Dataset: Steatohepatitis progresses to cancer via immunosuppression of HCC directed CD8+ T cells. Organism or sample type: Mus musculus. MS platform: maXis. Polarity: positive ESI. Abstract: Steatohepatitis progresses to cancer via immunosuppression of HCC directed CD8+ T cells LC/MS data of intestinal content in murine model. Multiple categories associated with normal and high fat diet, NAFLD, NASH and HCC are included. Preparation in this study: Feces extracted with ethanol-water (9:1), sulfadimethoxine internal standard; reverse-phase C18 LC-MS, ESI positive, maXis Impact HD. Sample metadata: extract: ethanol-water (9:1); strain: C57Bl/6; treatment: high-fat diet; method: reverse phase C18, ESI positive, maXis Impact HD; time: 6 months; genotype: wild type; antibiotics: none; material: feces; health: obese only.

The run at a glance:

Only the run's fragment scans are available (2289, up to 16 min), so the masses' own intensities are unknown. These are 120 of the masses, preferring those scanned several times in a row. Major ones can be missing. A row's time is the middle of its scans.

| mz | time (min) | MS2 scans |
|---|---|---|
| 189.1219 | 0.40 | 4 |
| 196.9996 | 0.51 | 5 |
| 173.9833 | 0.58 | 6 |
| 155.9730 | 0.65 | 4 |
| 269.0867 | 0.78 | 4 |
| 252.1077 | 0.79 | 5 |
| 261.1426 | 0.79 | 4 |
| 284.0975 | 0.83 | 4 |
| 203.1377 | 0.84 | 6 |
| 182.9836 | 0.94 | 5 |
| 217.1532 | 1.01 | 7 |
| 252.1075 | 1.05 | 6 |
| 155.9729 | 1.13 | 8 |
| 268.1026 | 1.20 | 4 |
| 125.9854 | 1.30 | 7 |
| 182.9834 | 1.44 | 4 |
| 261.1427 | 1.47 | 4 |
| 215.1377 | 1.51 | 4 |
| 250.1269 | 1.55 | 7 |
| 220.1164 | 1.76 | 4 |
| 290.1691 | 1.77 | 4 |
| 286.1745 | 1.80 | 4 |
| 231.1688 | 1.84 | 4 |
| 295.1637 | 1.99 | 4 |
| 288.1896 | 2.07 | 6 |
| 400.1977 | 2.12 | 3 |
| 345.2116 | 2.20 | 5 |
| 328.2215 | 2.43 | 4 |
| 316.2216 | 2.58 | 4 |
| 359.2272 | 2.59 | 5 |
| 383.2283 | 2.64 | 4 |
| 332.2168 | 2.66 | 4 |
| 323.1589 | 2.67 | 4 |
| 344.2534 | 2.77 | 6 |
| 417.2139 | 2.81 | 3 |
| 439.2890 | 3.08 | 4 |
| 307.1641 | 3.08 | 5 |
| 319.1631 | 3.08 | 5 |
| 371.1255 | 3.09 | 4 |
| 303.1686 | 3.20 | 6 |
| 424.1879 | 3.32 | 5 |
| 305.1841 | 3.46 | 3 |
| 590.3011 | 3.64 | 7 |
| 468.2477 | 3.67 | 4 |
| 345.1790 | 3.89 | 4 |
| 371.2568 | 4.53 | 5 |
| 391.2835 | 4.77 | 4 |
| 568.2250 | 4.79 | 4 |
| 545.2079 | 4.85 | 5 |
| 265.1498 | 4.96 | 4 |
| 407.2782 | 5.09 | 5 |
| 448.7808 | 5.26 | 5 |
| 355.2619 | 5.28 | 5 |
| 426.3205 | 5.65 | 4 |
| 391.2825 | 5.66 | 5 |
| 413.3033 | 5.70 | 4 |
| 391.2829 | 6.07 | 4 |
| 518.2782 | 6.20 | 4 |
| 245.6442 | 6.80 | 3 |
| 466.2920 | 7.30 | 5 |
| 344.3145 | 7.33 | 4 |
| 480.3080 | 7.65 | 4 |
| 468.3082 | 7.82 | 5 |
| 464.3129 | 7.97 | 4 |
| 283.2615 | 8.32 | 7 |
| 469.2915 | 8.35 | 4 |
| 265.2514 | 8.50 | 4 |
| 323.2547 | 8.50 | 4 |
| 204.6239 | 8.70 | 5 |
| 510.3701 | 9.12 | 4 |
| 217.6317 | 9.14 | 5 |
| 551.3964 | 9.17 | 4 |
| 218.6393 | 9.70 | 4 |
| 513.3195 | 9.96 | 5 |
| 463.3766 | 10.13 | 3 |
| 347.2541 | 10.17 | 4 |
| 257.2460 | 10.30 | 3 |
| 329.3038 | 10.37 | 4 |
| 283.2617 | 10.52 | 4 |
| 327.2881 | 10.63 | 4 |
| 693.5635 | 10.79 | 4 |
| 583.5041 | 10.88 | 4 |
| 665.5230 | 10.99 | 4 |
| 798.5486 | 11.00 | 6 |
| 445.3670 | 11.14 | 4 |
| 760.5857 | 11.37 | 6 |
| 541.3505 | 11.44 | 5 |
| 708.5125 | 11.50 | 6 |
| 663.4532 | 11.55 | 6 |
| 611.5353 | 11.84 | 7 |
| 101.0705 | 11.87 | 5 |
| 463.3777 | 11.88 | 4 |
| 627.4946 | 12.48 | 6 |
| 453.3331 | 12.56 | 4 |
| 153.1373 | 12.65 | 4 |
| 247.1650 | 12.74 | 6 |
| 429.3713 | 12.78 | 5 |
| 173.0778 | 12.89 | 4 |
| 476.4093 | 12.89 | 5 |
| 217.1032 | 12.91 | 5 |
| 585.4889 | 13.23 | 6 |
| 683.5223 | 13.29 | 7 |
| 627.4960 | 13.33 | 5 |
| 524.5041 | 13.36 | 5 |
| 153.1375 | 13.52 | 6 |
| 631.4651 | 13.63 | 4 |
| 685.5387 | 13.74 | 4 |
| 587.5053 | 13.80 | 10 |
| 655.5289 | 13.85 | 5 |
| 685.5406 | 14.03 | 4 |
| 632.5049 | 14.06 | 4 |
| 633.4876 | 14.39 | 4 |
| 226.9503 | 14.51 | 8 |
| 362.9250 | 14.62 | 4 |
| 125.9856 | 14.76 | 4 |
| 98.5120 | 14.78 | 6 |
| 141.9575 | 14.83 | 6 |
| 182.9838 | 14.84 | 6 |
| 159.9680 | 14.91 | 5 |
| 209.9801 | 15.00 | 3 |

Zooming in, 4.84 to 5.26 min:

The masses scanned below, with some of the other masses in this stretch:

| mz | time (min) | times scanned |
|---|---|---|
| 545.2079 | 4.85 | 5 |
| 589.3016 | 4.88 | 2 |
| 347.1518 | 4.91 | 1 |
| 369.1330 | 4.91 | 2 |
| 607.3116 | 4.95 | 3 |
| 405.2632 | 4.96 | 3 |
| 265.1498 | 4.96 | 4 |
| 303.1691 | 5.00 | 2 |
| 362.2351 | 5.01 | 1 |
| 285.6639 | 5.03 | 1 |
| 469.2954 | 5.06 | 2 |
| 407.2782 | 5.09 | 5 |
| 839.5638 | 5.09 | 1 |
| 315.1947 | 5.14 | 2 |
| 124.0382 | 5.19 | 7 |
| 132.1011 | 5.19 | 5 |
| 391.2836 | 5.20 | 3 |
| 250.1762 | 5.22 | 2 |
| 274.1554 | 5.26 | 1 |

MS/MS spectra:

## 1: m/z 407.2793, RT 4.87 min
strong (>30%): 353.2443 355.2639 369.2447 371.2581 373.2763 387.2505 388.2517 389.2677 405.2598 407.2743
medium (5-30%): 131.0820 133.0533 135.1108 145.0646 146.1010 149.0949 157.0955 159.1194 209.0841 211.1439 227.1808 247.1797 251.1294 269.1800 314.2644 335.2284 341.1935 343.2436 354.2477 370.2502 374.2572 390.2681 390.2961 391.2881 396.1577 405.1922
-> Ion formula C24H39O5+; adduct and structure open.

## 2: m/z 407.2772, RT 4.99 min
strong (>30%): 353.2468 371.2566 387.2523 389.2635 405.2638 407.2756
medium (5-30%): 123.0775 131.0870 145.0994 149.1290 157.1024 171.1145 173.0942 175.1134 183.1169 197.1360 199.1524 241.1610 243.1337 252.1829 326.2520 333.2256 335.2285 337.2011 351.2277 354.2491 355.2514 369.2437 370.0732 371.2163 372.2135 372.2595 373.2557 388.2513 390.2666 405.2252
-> Likely formula C24H38O5 ([M+H]+, ion C24H39O5+).

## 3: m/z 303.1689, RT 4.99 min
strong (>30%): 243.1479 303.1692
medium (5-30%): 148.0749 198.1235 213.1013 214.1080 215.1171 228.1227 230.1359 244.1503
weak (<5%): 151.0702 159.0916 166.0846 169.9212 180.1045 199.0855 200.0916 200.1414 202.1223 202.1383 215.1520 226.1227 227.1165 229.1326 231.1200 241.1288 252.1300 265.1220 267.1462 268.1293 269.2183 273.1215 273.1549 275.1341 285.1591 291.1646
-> Likely formula C17H22N2O3 ([M+H]+, ion C17H23N2O3+). Confidence 0.83.
Annotated peaks:
  148.0749: C9H10NO+
  159.0916: C10H11N2+
  166.0846: C9H12NO2+
  200.1414: C14H18N+
  213.1013: C13H13N2O+ (loss of C4H10O2)
  215.1171: C13H15N2O+ (loss of C4H8O2)
  215.1520: C14H19N2+ (loss of C3H4O3)
  226.1227: C15H16NO+ (loss of C2H7NO2)
  227.1165: C14H15N2O+ (loss of C3H8O2)
  229.1326: C14H17N2O+ (loss of C3H6O2)
  243.1479: C15H19N2O+ (loss of C2H4O2)
  267.1462: C17H19N2O+ (loss of 2 H2O)
  268.1293: C17H18NO2+ (loss of H2O + NH3)
  303.1692: precursor
Candidates for C17H22N2O3 [M+H]+, with the chance of each:
  CCC1=C(C)C(=O)NC1=Cc1[nH]c(C)c(CCC(=O)O)c1C (0.08)
  CCC1=C(C)C(=O)NC1=Cc1[nH]c(C)c(CC(=O)OC)c1C (0.03)
  not listed (0.89)

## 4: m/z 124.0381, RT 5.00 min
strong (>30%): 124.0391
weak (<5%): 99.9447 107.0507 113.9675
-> Ion formula C6H6NO2+; adduct and structure open. This scan alone may not settle the call.

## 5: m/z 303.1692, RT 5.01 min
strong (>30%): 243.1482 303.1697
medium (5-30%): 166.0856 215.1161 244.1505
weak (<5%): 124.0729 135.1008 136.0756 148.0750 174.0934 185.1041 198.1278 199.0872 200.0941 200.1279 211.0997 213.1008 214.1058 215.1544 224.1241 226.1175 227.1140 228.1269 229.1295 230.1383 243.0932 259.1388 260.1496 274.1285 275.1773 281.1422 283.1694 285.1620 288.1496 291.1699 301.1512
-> Tentatively CCC1=C(C)C(=O)NC1=Cc1[nH]c(C)c(CCC(=O)O)c1C or a related isomer (C17H22N2O3, [M+H]+). Confidence 0.51. Likely class: Tetrapyrroles and derivatives.
Annotated peaks:
  148.0750: C9H10NO+
  166.0856: C9H12NO2+
  198.1278: C14H16N+
  213.1008: C13H13N2O+ (loss of C4H10O2)
  215.1161: C13H15N2O+ (loss of C4H8O2)
  215.1544: C14H19N2+ (loss of C3H4O3)
  243.1482: C15H19N2O+ (loss of C2H4O2)
  303.1697: precursor
Candidates for C17H22N2O3 [M+H]+, with the chance of each:
  CCC1=C(C)C(=O)NC1=Cc1[nH]c(C)c(CCC(=O)O)c1C (0.20)
  CCC1=C(CC)C(=Cc2[nH]cc(CCC(=O)O)c2C)NC1=O (0.04)
  CCC1=C(C)C(=O)NC1=Cc1cc(C)c(CCCC(=O)O)[nH]1 (0.03)
  not listed (0.73)

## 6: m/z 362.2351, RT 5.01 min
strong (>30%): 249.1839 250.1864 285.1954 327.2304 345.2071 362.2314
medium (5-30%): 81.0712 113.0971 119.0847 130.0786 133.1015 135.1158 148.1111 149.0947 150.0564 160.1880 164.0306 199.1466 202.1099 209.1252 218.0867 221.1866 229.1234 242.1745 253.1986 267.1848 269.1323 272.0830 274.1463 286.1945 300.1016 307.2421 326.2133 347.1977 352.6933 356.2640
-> Precursor loses NH3 to 345.2071, 2 H2O to 326.2133. Low-mass fragments fit 148.1111 C10H14N+, 133.1015 C10H13+.

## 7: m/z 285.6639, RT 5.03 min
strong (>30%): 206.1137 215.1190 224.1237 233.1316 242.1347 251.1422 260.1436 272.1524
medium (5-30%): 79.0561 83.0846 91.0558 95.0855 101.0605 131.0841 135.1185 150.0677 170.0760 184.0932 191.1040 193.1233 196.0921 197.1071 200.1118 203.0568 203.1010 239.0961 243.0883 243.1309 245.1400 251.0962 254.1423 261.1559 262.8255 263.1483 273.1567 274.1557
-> Low-mass fragments fit 83.0846 C6H11+.

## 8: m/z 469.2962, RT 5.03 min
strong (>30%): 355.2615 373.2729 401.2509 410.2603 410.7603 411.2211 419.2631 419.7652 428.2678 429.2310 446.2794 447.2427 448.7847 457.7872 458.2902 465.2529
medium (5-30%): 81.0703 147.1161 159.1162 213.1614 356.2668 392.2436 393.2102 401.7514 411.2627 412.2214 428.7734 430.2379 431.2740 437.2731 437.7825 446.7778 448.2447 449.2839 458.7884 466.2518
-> Low-mass fragments fit 159.1162 C12H15+, 147.1161 C11H15+, 81.0703 C6H9+.

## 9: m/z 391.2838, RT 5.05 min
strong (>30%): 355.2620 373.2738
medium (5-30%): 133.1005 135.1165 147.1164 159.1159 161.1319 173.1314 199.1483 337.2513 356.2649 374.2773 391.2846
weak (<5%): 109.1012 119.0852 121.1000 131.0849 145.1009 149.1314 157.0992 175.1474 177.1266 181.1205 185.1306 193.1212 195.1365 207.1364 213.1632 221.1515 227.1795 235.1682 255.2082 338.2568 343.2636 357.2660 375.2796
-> Likely cholic acid, CC(CCC(=O)O)C1CCC2C3C(O)CC4CC(O)CCC4(C)C3CC(O)C12C or a close isomer (C24H40O5, [M+H-H2O]+). Confidence 0.75. Likely class: Steroids and steroid derivatives.
Annotated peaks:
  121.1000: C9H13+
  133.1005: C10H13+
  135.1165: C10H15+
  145.1009: C11H13+
  147.1164: C11H15+
  149.1314: C11H17+
  159.1159: C12H15+
  161.1319: C12H17+
  173.1314: C13H17+
  177.1266: C12H17O+
  185.1306: C14H17+
  195.1365: C12H19O2+
  199.1483: C15H19+
  255.2082: C19H27+
  337.2513: C24H33O+ (loss of 3 H2O)
  355.2620: C24H35O2+ (loss of 2 H2O)
  373.2738: C24H37O3+ (loss of H2O)
  391.2846: precursor
Candidates, with the chance of each:
  cholic acid, CC(CCC(=O)O)C1CCC2C3C(O)CC4CC(O)CCC4(C)C3CC(O)C12C as [M+H-H2O]+ (0.36)
  CC(CCC(=O)O)C1CCC2C3CCC4CC(O)CCC4(C)C34OC4CC12C as [M+H]+ (0.04)
  3beta-Hydroxy-11-oxo-5beta-cholan-24-oic Acid, CC(CCC(=O)O)C1CCC2C3CCC4CC(O)CCC4(C)C3C(=O)CC12C as [M+H]+ (0.04)
  CC(CCC(=O)O)C1CCC2C3C(O)CC4CC(O)CCC4(C)C3C(O)CC12C as [M+H-H2O]+ (0.04)
  3alpha,12alpha,15alpha-Trihydroxy-5beta-cholan-24-oic Acid, CC(CCC(=O)O)C1CC(O)C2C3CCC4CC(O)CCC4(C)C3CC(O)C12C as [M+H-H2O]+ (0.04)
  not listed (0.48)

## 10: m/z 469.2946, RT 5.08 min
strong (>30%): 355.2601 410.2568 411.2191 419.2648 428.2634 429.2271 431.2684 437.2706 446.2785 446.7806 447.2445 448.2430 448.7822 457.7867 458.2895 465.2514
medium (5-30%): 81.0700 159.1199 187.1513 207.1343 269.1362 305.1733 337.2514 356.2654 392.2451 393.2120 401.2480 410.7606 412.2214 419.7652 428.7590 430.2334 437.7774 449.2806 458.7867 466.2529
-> Precursor loses C5H8O4 to 337.2514. Low-mass fragments fit 81.0700 C6H9+.

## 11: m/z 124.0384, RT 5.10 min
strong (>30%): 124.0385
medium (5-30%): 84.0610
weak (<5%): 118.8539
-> Ion formula C6H6NO2+; adduct and structure open. This scan alone may not settle the call.

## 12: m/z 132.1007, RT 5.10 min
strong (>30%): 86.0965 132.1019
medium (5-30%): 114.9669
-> Tentatively Leucine, CC(C)CC(N)C(=O)O or a related isomer (C6H13NO2, [M+H]+). Confidence 0.55. Likely class: Carboxylic acids and derivatives. This scan alone may not settle the call.
Annotated peaks:
  86.0965: C5H12N+ (loss of CH2O2)
  132.1019: precursor

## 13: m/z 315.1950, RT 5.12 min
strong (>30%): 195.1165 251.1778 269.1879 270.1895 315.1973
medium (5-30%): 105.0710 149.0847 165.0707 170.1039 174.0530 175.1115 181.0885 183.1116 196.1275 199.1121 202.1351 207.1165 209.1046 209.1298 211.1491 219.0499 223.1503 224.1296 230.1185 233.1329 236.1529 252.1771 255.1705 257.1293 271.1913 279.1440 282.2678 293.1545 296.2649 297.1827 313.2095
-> Precursor loses H2O to 297.1827, CH2O2 to 269.1879, CH2O2 + H2O to 251.1778. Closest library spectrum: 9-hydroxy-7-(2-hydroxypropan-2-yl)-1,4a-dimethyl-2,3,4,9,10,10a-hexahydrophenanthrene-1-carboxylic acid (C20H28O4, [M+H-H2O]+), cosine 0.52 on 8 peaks; too weak to name it.

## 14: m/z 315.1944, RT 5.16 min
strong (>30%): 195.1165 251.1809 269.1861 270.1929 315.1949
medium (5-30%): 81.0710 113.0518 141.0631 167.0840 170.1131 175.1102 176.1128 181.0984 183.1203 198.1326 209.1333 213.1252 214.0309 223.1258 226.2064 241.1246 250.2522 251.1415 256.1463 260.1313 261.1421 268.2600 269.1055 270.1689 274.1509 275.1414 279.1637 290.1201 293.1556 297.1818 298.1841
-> Likely formula C20H26O3 ([M+H]+, ion C20H27O3+).

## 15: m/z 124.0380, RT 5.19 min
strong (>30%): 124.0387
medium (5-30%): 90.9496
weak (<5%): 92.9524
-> Tentative composition C6H6NO2+. This scan alone may not settle the call.

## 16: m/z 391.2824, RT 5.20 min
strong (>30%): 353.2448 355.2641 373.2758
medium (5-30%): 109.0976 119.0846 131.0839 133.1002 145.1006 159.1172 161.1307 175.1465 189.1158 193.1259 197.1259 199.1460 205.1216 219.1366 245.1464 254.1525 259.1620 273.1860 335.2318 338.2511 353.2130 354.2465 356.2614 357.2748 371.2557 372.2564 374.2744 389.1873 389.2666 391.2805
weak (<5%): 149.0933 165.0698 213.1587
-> Ion formula C24H39O4+; adduct and structure open.

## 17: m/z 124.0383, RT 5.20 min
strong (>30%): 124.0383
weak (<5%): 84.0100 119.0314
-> Ion formula C6H6NO2+; adduct and structure open. This scan alone may not settle the call.

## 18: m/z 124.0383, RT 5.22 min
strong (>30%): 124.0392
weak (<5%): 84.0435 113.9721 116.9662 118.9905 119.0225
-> Tentative composition C6H6NO2+. This scan alone may not settle the call.

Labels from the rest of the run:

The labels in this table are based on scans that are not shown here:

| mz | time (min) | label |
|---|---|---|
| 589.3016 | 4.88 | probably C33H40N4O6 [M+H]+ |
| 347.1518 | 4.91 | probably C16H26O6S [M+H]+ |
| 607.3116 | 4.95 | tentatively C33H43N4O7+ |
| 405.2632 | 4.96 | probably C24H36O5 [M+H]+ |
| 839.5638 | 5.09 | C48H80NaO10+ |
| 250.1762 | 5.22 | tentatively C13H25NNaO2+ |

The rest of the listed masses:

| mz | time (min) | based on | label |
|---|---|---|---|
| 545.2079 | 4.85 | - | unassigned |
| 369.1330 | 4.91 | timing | probably [M+Na]+ of the molecule that gives 347.1518 (C16H26O6S) |
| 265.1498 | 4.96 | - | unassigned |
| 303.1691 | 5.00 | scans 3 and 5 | tentatively CCC1=C(C)C(=O)NC1=Cc1[nH]c(C)c(CCC(=O)O)c1C or an isomer, C17H22N2O3 [M+H]+ |
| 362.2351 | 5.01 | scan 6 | unassigned |
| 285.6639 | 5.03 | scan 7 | unassigned |
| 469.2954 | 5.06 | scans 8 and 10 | unassigned |
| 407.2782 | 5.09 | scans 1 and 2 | probably C24H38O5 [M+H]+ |
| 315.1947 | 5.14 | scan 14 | probably C20H26O3 [M+H]+ |
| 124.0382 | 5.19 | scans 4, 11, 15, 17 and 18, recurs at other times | probably C6H6NO2+ (perhaps background, or a peak's tail) |
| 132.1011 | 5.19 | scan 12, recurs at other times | tentatively Leucine or an isomer, C6H13NO2 [M+H]+ (perhaps background, or a peak's tail) |
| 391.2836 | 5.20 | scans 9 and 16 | likely cholic acid or an isomer, C24H40O5 [M+H-H2O]+ |
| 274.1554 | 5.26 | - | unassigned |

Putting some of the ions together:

- At 4.91 min, 2 masses probably come from one molecule, C16H26O6S: 347.1518 [M+H]+ and 369.1330 [M+Na]+.